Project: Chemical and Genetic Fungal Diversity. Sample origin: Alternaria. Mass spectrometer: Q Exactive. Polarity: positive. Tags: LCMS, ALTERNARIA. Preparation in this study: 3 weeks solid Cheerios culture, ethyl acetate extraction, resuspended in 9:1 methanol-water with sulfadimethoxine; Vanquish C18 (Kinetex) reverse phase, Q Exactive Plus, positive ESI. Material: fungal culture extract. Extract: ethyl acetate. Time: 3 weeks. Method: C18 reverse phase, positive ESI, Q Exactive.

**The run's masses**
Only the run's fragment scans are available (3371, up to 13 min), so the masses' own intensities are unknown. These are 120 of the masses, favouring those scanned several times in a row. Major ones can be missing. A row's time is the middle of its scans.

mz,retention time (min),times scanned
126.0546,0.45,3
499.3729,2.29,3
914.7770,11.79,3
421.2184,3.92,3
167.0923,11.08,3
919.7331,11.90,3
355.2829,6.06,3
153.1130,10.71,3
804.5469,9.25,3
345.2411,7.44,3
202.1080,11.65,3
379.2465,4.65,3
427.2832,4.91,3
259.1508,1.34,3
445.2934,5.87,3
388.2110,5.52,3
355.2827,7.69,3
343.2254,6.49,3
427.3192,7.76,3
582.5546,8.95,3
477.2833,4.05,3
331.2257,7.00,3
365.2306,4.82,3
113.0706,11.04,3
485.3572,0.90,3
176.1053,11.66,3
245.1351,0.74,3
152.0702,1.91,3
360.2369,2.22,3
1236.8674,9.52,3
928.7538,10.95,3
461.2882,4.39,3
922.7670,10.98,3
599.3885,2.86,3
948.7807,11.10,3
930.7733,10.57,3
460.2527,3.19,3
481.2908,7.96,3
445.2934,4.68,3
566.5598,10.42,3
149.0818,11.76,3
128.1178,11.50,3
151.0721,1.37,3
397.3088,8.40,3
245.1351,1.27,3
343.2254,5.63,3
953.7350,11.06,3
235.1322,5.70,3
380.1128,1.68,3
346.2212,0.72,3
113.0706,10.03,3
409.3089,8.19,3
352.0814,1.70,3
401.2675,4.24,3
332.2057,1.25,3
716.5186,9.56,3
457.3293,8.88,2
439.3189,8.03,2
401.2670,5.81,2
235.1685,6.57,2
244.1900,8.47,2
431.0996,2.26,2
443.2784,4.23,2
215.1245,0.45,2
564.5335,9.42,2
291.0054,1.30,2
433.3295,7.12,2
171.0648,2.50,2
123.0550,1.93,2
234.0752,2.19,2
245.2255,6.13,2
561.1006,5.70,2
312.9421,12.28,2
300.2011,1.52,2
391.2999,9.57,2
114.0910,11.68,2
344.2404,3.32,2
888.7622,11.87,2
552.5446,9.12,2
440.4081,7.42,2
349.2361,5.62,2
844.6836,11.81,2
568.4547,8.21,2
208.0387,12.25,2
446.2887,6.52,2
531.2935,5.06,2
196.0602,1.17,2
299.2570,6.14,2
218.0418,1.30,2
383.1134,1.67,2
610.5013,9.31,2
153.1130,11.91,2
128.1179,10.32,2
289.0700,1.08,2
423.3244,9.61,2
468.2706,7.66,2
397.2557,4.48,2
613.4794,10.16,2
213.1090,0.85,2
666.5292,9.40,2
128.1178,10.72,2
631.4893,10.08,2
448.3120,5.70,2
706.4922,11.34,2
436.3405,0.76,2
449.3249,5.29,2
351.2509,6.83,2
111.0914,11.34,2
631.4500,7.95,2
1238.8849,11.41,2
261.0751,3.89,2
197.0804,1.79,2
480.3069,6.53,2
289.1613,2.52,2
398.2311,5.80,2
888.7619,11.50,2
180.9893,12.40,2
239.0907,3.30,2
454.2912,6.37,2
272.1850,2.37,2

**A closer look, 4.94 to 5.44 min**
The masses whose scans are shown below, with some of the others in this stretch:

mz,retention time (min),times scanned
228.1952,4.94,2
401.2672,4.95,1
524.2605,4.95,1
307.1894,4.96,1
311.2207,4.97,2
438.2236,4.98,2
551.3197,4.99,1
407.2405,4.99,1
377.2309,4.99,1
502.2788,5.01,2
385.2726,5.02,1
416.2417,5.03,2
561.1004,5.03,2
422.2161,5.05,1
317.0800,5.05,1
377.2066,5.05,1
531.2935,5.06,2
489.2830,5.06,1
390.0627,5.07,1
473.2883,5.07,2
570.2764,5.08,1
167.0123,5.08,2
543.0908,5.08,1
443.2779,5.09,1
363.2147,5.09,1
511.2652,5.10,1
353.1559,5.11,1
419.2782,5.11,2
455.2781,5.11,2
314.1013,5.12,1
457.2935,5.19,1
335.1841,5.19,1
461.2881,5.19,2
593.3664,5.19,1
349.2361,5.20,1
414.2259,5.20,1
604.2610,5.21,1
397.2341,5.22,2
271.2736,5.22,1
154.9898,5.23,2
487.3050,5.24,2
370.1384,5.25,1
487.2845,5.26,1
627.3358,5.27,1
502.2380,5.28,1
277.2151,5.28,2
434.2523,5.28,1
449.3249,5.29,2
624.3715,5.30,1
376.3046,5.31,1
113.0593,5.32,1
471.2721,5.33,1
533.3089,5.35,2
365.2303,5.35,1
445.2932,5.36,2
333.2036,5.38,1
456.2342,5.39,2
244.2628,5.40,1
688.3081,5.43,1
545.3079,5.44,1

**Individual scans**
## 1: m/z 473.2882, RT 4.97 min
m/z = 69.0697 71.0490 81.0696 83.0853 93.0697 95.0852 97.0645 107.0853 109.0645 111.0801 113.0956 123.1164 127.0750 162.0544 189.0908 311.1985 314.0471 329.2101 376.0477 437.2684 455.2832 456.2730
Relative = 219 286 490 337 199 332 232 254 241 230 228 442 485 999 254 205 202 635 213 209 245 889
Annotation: Ion formula probably C28H41O6+. Confidence 0.76.
Fragment ions: 69.0697: C5H9+; 71.0490: C4H7O+; 81.0696: C6H9+; 83.0853: C6H11+; 93.0697: C7H9+; 95.0852: C7H11+; 97.0645: C6H9O+; 107.0853: C8H11+; 109.0645: C7H9O+; 111.0801: C7H11O+; 113.0956: C7H13O+; 123.1164: C9H15+; 127.0750: C7H11O2+; 189.0908: C12H13O2+; 329.2101: C21H29O3+; 437.2684: C28H37O4+ (loss of 2 H2O)

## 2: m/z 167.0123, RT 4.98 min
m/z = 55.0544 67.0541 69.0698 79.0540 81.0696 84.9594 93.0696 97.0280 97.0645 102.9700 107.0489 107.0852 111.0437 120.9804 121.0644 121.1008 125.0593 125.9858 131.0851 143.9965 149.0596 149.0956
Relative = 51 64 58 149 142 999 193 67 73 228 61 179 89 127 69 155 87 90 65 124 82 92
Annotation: Reads as calcium adduct ion (CaC5H7N2O2+). Confidence 0.54.

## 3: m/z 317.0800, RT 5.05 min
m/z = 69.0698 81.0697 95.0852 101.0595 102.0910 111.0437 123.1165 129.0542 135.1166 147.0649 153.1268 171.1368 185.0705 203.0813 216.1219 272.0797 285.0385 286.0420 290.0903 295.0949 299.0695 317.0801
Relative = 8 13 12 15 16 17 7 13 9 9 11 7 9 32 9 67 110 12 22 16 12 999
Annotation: Mass differences fit H2O to 299.0695. Fragments with one fitting formula: 153.1268 C10H17O+, 147.0649 C6H11O4+, 135.1166 C10H15+, 129.0542 C6H9O3+, 123.1165 C9H15+, 111.0437 C6H7O2+, 102.0910 C5H12NO+, 101.0595 C5H9O2+, 95.0852 C7H11+, 81.0697 C6H9+, 69.0698 C5H9+.

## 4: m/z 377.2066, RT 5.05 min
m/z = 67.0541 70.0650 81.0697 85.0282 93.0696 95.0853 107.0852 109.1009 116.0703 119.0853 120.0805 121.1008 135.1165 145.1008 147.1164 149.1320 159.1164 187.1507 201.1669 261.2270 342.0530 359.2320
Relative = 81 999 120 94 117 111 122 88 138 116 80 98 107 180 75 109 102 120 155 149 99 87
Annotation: Ranked ion formulas (unconfirmed): C21H33N2S2+ 0.11. Fragments with one fitting formula: 159.1164 C12H15+, 149.1320 C11H17+, 147.1164 C11H15+, 145.1008 C11H13+, 135.1165 C10H15+, 120.0805 C8H10N+, 119.0853 C9H11+, 116.0703 C5H10NO2+, 109.1009 C8H13+, 107.0852 C8H11+, 95.0853 C7H11+, 93.0696 C7H9+, 85.0282 C4H5O2+, 81.0697 C6H9+, 70.0650 C4H8N+, 67.0541 C5H7+.

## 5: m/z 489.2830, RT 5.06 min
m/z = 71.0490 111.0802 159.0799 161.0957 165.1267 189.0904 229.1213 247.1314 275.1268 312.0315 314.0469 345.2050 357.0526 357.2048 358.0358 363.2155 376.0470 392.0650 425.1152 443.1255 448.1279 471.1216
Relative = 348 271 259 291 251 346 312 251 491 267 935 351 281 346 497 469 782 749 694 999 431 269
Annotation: The ion is C28H41O7+. A better scan would help confirm this. Confidence 0.97.
Fragment ions: 71.0490: C4H7O+; 111.0802: C7H11O+; 159.0799: C11H11O+; 161.0957: C11H13O+; 165.1267: C11H17O+; 189.0904: C12H13O2+; 229.1213: C15H17O2+; 247.1314: C15H19O3+; 275.1268: C16H19O4+; 345.2050: C21H29O4+; 357.2048: C22H29O4+; 363.2155: C21H31O5+

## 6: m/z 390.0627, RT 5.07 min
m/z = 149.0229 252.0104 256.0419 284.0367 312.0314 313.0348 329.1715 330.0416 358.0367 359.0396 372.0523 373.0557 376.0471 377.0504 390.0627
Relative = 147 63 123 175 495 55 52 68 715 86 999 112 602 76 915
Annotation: C18H16NO7S+; most likely C18H15NO7S as [M+H]+. No structure assigned. Confidence 0.81.
Fragment ions: 149.0229: C8H5O3+; 256.0419: C14H10NO2S+; 284.0367: C15H10NO3S+; 312.0314: C16H10NO4S+ (loss of C2H6O3); 330.0416: C16H12NO5S+ (loss of C2H4O2); 358.0367: C17H12NO6S+ (loss of CH4O); 372.0523: C18H14NO6S+ (loss of H2O); 376.0471: C17H14NO7S+ (loss of CH2); 390.0627: C18H16NO7S+ (precursor)

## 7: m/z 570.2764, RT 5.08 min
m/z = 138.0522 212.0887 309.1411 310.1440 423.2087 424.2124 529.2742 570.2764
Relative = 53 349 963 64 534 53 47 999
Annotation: C28H41N3NaO8+; most likely C28H41N3O8 as [M+Na]+. No structure assigned. Confidence 0.82.
Fragment ions: 138.0522: C5H9NNaO2+; 212.0887: C8H15NNaO4+; 309.1411: C13H22N2NaO5+; 423.2087: C19H32N2NaO7+; 570.2764: C28H41N3NaO8+ (precursor)

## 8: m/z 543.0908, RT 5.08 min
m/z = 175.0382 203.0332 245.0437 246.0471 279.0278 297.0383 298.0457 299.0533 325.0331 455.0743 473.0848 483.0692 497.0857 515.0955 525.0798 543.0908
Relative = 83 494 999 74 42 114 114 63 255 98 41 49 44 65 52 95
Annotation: C29H19O11+; most likely C29H18O11 as [M+H]+. No structure assigned. Confidence 0.89.
Fragment ions: 175.0382: C10H7O3+; 203.0332: C11H7O4+; 245.0437: C13H9O5+; 297.0383: C16H9O6+; 298.0457: C16H10O6+•; 299.0533: C16H11O6+; 325.0331: C17H9O7+; 455.0743: C26H15O8+ (loss of C3H4O3); 473.0848: C26H17O9+ (loss of C3H2O2); 483.0692: C27H15O9+ (loss of C2H4O2); 497.0857: C28H17O9+ (loss of CH2O2); 515.0955: C28H19O10+ (loss of CO); 525.0798: C29H17O10+ (loss of H2O); 543.0908: C29H19O11+ (precursor)

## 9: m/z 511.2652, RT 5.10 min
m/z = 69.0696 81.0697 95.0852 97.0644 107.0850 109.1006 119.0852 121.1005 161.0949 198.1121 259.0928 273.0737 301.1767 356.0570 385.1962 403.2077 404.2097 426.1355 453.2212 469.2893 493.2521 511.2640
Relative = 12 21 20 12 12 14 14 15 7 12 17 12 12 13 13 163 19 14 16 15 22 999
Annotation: The ion is C28H40NaO7+. A better scan would help confirm this. Confidence 0.91.
Ranked candidates for C28H40O7 [M+Na]+: 28% Hydrocortisone buteprate, CCCC(=O)OC1(C(=O)COC(=O)CC)CCC2C3CCC4=CC(=O)CCC4(C)C3C(O)CC21C; 72% none of these
Fragment ions: 69.0696: C5H9+; 81.0697: C6H9+; 95.0852: C7H11+; 97.0644: C6H9O+; 107.0850: C8H11+; 109.1006: C8H13+; 119.0852: C9H11+; 161.0949: C11H13O+; 259.0928: C13H16NaO4+; 301.1767: C17H26NaO3+; 385.1962: C21H30NaO5+; 403.2077: C21H32NaO6+; 511.2640: C28H40NaO7+ (precursor)

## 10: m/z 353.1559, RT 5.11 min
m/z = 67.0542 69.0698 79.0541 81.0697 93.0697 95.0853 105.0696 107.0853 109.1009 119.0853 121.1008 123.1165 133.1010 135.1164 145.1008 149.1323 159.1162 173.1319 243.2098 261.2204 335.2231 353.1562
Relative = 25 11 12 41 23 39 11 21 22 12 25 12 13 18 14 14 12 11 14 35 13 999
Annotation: C16H26NaO7+; most likely C16H26O7 as [M+Na]+. No structure assigned. Confidence 0.74.
Fragment ions: 67.0542: C5H7+; 69.0698: C5H9+; 79.0541: C6H7+; 81.0697: C6H9+; 93.0697: C7H9+; 95.0853: C7H11+; 105.0696: C8H9+; 107.0853: C8H11+; 109.1009: C8H13+; 119.0853: C9H11+; 123.1165: C9H15+; 133.1010: C10H13+; 135.1164: C10H15+; 145.1008: C11H13+; 149.1323: C11H17+; 159.1162: C12H15+; 173.1319: C13H17+; 353.1562: C16H26NaO7+ (precursor)

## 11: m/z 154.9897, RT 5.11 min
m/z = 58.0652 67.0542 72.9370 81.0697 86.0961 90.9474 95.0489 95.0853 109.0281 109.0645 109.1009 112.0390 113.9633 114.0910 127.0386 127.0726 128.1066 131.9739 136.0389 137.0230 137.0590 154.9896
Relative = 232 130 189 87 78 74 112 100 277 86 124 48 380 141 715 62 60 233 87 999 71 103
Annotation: Reads as iron adduct ion (FeC4H7N2O+). A better scan would help confirm this. Confidence 0.91.

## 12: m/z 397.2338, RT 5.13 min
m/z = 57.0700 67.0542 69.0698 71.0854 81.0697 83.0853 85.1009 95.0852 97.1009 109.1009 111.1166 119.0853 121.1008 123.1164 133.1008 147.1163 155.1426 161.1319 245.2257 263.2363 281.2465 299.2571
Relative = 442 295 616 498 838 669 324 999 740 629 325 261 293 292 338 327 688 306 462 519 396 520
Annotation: Ion formula probably C25H33O4+. Confidence 0.72.
Fragment ions: 57.0700: C4H9+; 67.0542: C5H7+; 69.0698: C5H9+; 71.0854: C5H11+; 81.0697: C6H9+; 83.0853: C6H11+; 85.1009: C6H13+; 95.0852: C7H11+; 97.1009: C7H13+; 109.1009: C8H13+; 111.1166: C8H15+; 119.0853: C9H11+; 123.1164: C9H15+; 133.1008: C10H13+; 147.1163: C11H15+; 155.1426: C10H19O+; 161.1319: C12H17+; 245.2257: C18H29+

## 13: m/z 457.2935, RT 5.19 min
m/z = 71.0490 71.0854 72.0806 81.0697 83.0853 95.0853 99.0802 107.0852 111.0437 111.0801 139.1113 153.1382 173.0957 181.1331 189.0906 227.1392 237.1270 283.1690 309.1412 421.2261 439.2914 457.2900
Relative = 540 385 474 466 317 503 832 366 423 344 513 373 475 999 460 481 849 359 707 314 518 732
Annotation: Fragments with one fitting formula: 153.1382 C9H17N2+, 139.1113 C9H15O+, 111.0801 C7H11O+, 111.0437 C6H7O2+, 107.0852 C8H11+, 99.0802 C6H11O+, 95.0853 C7H11+, 83.0853 C6H11+, 81.0697 C6H9+, 72.0806 C4H10N+, 71.0854 C5H11+, 71.0490 C4H7O+.

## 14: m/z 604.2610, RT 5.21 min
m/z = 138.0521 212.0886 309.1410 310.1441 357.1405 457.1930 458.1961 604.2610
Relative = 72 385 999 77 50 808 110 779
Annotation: C31H39N3NaO8+; most likely C31H39N3O8 as [M+Na]+. No structure assigned. Confidence 0.78.
Fragment ions: 138.0521: C5H9NNaO2+; 212.0886: C8H15NNaO4+; 309.1410: C13H22N2NaO5+; 357.1405: C17H22N2NaO5+; 457.1930: C22H30N2NaO7+; 604.2610: C31H39N3NaO8+ (precursor)

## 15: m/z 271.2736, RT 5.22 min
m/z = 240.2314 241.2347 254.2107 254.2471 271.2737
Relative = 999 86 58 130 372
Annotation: [M+H]+ of C16H34N2O; a weak lead is N-[3-(methylamino)propyl]dodecanamide, CCCCCCCCCCCC(=O)NCCCNC or something close to it. Confidence 0.66.
Fragment ions: 240.2314: C15H30NO+ (loss of CH5N); 254.2471: C16H32NO+ (loss of NH3); 271.2737: C16H35N2O+ (precursor)

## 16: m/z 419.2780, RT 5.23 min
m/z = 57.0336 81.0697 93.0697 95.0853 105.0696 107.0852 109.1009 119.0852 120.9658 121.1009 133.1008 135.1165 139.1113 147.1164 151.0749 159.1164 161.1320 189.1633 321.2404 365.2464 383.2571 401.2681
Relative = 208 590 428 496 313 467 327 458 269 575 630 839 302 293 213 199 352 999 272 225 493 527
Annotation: C25H39O5+; most likely C25H38O5 as [M+H]+. No structure assigned. Confidence 0.86.
Fragment ions: 57.0336: C3H5O+; 81.0697: C6H9+; 93.0697: C7H9+; 95.0853: C7H11+; 105.0696: C8H9+; 107.0852: C8H11+; 109.1009: C8H13+; 119.0852: C9H11+; 133.1008: C10H13+; 135.1165: C10H15+; 139.1113: C9H15O+; 147.1164: C11H15+; 151.0749: C9H11O2+; 159.1164: C12H15+; 161.1320: C12H17+; 189.1633: C14H21+; 365.2464: C25H33O2+ (loss of 3 H2O); 383.2571: C25H35O3+ (loss of 2 H2O); 401.2681: C25H37O4+ (loss of H2O)

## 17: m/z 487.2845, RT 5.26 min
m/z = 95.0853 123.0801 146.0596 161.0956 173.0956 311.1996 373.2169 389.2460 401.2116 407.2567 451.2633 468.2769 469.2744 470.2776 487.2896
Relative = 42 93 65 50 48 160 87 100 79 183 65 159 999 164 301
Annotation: Mass differences fit H2O to 469.2744. Fragments with one fitting formula: 123.0801 C8H11O+.

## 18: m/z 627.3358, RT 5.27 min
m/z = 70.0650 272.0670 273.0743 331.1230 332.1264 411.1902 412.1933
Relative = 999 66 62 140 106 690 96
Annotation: Ion formula probably C31H48N4NaO8+. Another ion of the same compound would help confirm this. Confidence 0.58.
Fragment ions: 70.0650: C4H8N+; 332.1264: C21H18NO3+; 411.1902: C23H27N2O5+

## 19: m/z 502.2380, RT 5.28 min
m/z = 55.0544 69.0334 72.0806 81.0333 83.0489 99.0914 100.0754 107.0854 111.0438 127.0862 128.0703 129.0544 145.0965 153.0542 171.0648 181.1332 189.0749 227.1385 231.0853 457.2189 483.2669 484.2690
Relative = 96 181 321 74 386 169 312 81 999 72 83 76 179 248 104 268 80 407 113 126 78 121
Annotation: Ranked ion formulas (unconfirmed): C22H36N3O10+ 0.55. The first would be C22H35N3O10 as [M+H]+. Assuming C22H36N3O10+: fragment formulas: 231.0853 C10H15O6+, 227.1385 C11H19N2O3+, 189.0749 C8H13O5+, 181.1332 C10H17N2O+, 171.0648 C8H11O4+, 153.0542 C8H9O3+, 145.0965 C6H13N2O2+, 129.0544 C6H9O3+, 128.0703 C6H10NO2+, 127.0862 C6H11N2O+, 111.0438 C6H7O2+, 107.0854 C8H11+, 100.0754 C5H10NO+, 99.0914 C5H11N2+, 83.0489 C5H7O+, 81.0333 C5H5O+, 72.0806 C4H10N+, 69.0334 C4H5O+, 55.0544 C4H7+.

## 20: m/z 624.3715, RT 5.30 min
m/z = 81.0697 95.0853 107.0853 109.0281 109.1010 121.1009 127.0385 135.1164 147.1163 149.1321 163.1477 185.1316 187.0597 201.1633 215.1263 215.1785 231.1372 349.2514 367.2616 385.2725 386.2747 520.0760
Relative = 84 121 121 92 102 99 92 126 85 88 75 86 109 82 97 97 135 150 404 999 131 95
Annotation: Fragments with one fitting formula: 163.1477 C12H19+, 149.1321 C11H17+, 147.1163 C11H15+, 135.1164 C10H15+, 127.0385 C6H7O3+, 109.1010 C8H13+, 109.0281 C6H5O2+, 107.0853 C8H11+, 95.0853 C7H11+, 81.0697 C6H9+.

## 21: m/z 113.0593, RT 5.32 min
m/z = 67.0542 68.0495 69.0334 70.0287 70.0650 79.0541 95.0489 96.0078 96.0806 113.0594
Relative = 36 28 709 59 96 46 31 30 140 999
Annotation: Fragments with one fitting formula: 79.0541 C6H7+, 70.0287 C3H4NO+, 69.0334 C4H5O+, 67.0542 C5H7+.

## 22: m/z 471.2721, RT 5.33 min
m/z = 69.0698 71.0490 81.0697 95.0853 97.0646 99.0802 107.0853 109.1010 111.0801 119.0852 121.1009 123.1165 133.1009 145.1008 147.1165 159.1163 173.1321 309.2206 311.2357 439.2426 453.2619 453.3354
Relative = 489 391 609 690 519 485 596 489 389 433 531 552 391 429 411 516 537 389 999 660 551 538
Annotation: Ion formula probably C28H39O6+. Confidence 0.89.
Fragment ions: 69.0698: C5H9+; 71.0490: C4H7O+; 81.0697: C6H9+; 95.0853: C7H11+; 97.0646: C6H9O+; 99.0802: C6H11O+; 107.0853: C8H11+; 109.1010: C8H13+; 111.0801: C7H11O+; 119.0852: C9H11+; 123.1165: C9H15+; 133.1009: C10H13+; 145.1008: C11H13+; 147.1165: C11H15+; 159.1163: C12H15+; 173.1321: C13H17+; 309.2206: C22H29O+; 311.2357: C22H31O+; 453.2619: C28H37O5+ (loss of H2O)

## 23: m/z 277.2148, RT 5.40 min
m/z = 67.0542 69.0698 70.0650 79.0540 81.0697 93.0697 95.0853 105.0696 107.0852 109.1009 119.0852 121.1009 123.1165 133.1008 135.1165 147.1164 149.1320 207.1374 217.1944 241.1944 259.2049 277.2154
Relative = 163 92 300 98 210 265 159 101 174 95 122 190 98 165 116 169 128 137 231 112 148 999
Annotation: Mass differences fit H2O to 259.2049, 2 H2O to 241.1944, C2H4O2 to 217.1944. Fragments with one fitting formula: 149.1320 C11H17+, 147.1164 C11H15+, 135.1165 C10H15+, 133.1008 C10H13+, 123.1165 C9H15+, 119.0852 C9H11+, 109.1009 C8H13+, 107.0852 C8H11+, 105.0696 C8H9+, 95.0853 C7H11+, 93.0697 C7H9+, 81.0697 C6H9+, 79.0540 C6H7+, 70.0650 C4H8N+, 69.0698 C5H9+, 67.0542 C5H7+.

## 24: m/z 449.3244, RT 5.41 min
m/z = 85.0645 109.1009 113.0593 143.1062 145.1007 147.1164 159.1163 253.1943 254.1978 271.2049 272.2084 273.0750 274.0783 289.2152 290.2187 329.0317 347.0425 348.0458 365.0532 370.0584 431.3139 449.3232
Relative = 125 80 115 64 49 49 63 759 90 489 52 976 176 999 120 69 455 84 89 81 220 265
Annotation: C27H45O5+; most likely C27H44O5 as [M+H]+. No structure assigned. Some main peaks are unassigned, so the spectrum may be mixed.

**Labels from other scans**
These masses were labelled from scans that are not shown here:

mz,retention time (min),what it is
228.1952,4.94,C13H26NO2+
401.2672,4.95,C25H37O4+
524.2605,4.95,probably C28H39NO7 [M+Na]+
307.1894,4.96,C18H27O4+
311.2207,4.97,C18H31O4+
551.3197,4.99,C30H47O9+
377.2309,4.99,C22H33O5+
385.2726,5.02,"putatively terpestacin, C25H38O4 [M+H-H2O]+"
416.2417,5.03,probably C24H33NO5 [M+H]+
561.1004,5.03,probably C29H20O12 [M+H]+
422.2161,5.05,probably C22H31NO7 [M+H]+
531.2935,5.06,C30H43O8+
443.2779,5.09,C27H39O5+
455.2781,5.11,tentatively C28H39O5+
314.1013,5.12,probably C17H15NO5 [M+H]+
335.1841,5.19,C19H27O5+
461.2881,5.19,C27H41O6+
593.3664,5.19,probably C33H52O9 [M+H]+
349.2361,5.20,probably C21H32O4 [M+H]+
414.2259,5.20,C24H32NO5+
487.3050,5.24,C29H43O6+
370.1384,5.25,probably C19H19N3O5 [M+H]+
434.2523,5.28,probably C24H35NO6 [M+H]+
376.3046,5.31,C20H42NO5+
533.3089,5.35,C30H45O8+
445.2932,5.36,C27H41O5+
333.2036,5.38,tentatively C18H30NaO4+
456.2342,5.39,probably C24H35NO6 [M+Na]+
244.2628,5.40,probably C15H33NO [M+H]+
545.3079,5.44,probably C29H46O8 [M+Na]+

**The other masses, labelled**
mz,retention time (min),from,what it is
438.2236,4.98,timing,probably [M+Na]+ of the molecule that gives 416.2417 (C24H33NO5)
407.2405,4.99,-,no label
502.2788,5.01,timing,probably [M+H]+ of the molecule that gives 524.2605 (C28H39NO7)
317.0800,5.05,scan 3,no label
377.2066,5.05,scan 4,no label
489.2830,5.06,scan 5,probably C28H41O7+
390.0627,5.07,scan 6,probably C18H15NO7S [M+H]+
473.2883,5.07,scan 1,tentatively C28H41O6+
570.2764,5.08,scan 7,probably C28H41N3O8 [M+Na]+
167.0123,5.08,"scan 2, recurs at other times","probably a calcium adduct ion (perhaps background, or a peak's tail)"
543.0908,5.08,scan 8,probably C29H18O11 [M+H]+
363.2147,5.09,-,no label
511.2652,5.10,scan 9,probably C28H40NaO7+
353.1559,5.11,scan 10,probably C16H26O7 [M+Na]+
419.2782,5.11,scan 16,probably C25H38O5 [M+H]+
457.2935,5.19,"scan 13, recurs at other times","no label (perhaps background, or a peak's tail)"
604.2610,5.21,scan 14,probably C31H39N3O8 [M+Na]+
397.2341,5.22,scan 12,tentatively C25H33O4+
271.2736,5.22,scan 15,"tentatively N-[3-(methylamino)propyl]dodecanamide or an isomer, C16H34N2O [M+H]+, usually a lab contaminant"
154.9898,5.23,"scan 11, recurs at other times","probably an iron adduct ion (perhaps background, or a peak's tail)"
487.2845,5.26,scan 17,no label
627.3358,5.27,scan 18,tentatively C31H48N4NaO8+
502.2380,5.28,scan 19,no label
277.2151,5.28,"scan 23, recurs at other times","no label (perhaps background, or a peak's tail)"
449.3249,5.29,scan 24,probably C27H44O5 [M+H]+ (the spectrum may be mixed)
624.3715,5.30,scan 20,no label
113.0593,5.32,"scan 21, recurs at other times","no label (perhaps background, or a peak's tail)"
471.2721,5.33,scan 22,tentatively C28H39O6+
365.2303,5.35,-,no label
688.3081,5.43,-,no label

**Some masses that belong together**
- At 4.95 min, 2 masses probably come from one molecule, C28H39NO7: 524.2605 [M+Na]+ and 502.2788 [M+H]+.
- At 5.03 min, 2 masses probably come from one molecule, C24H33NO5: 416.2417 [M+H]+ and 438.2236 [M+Na]+.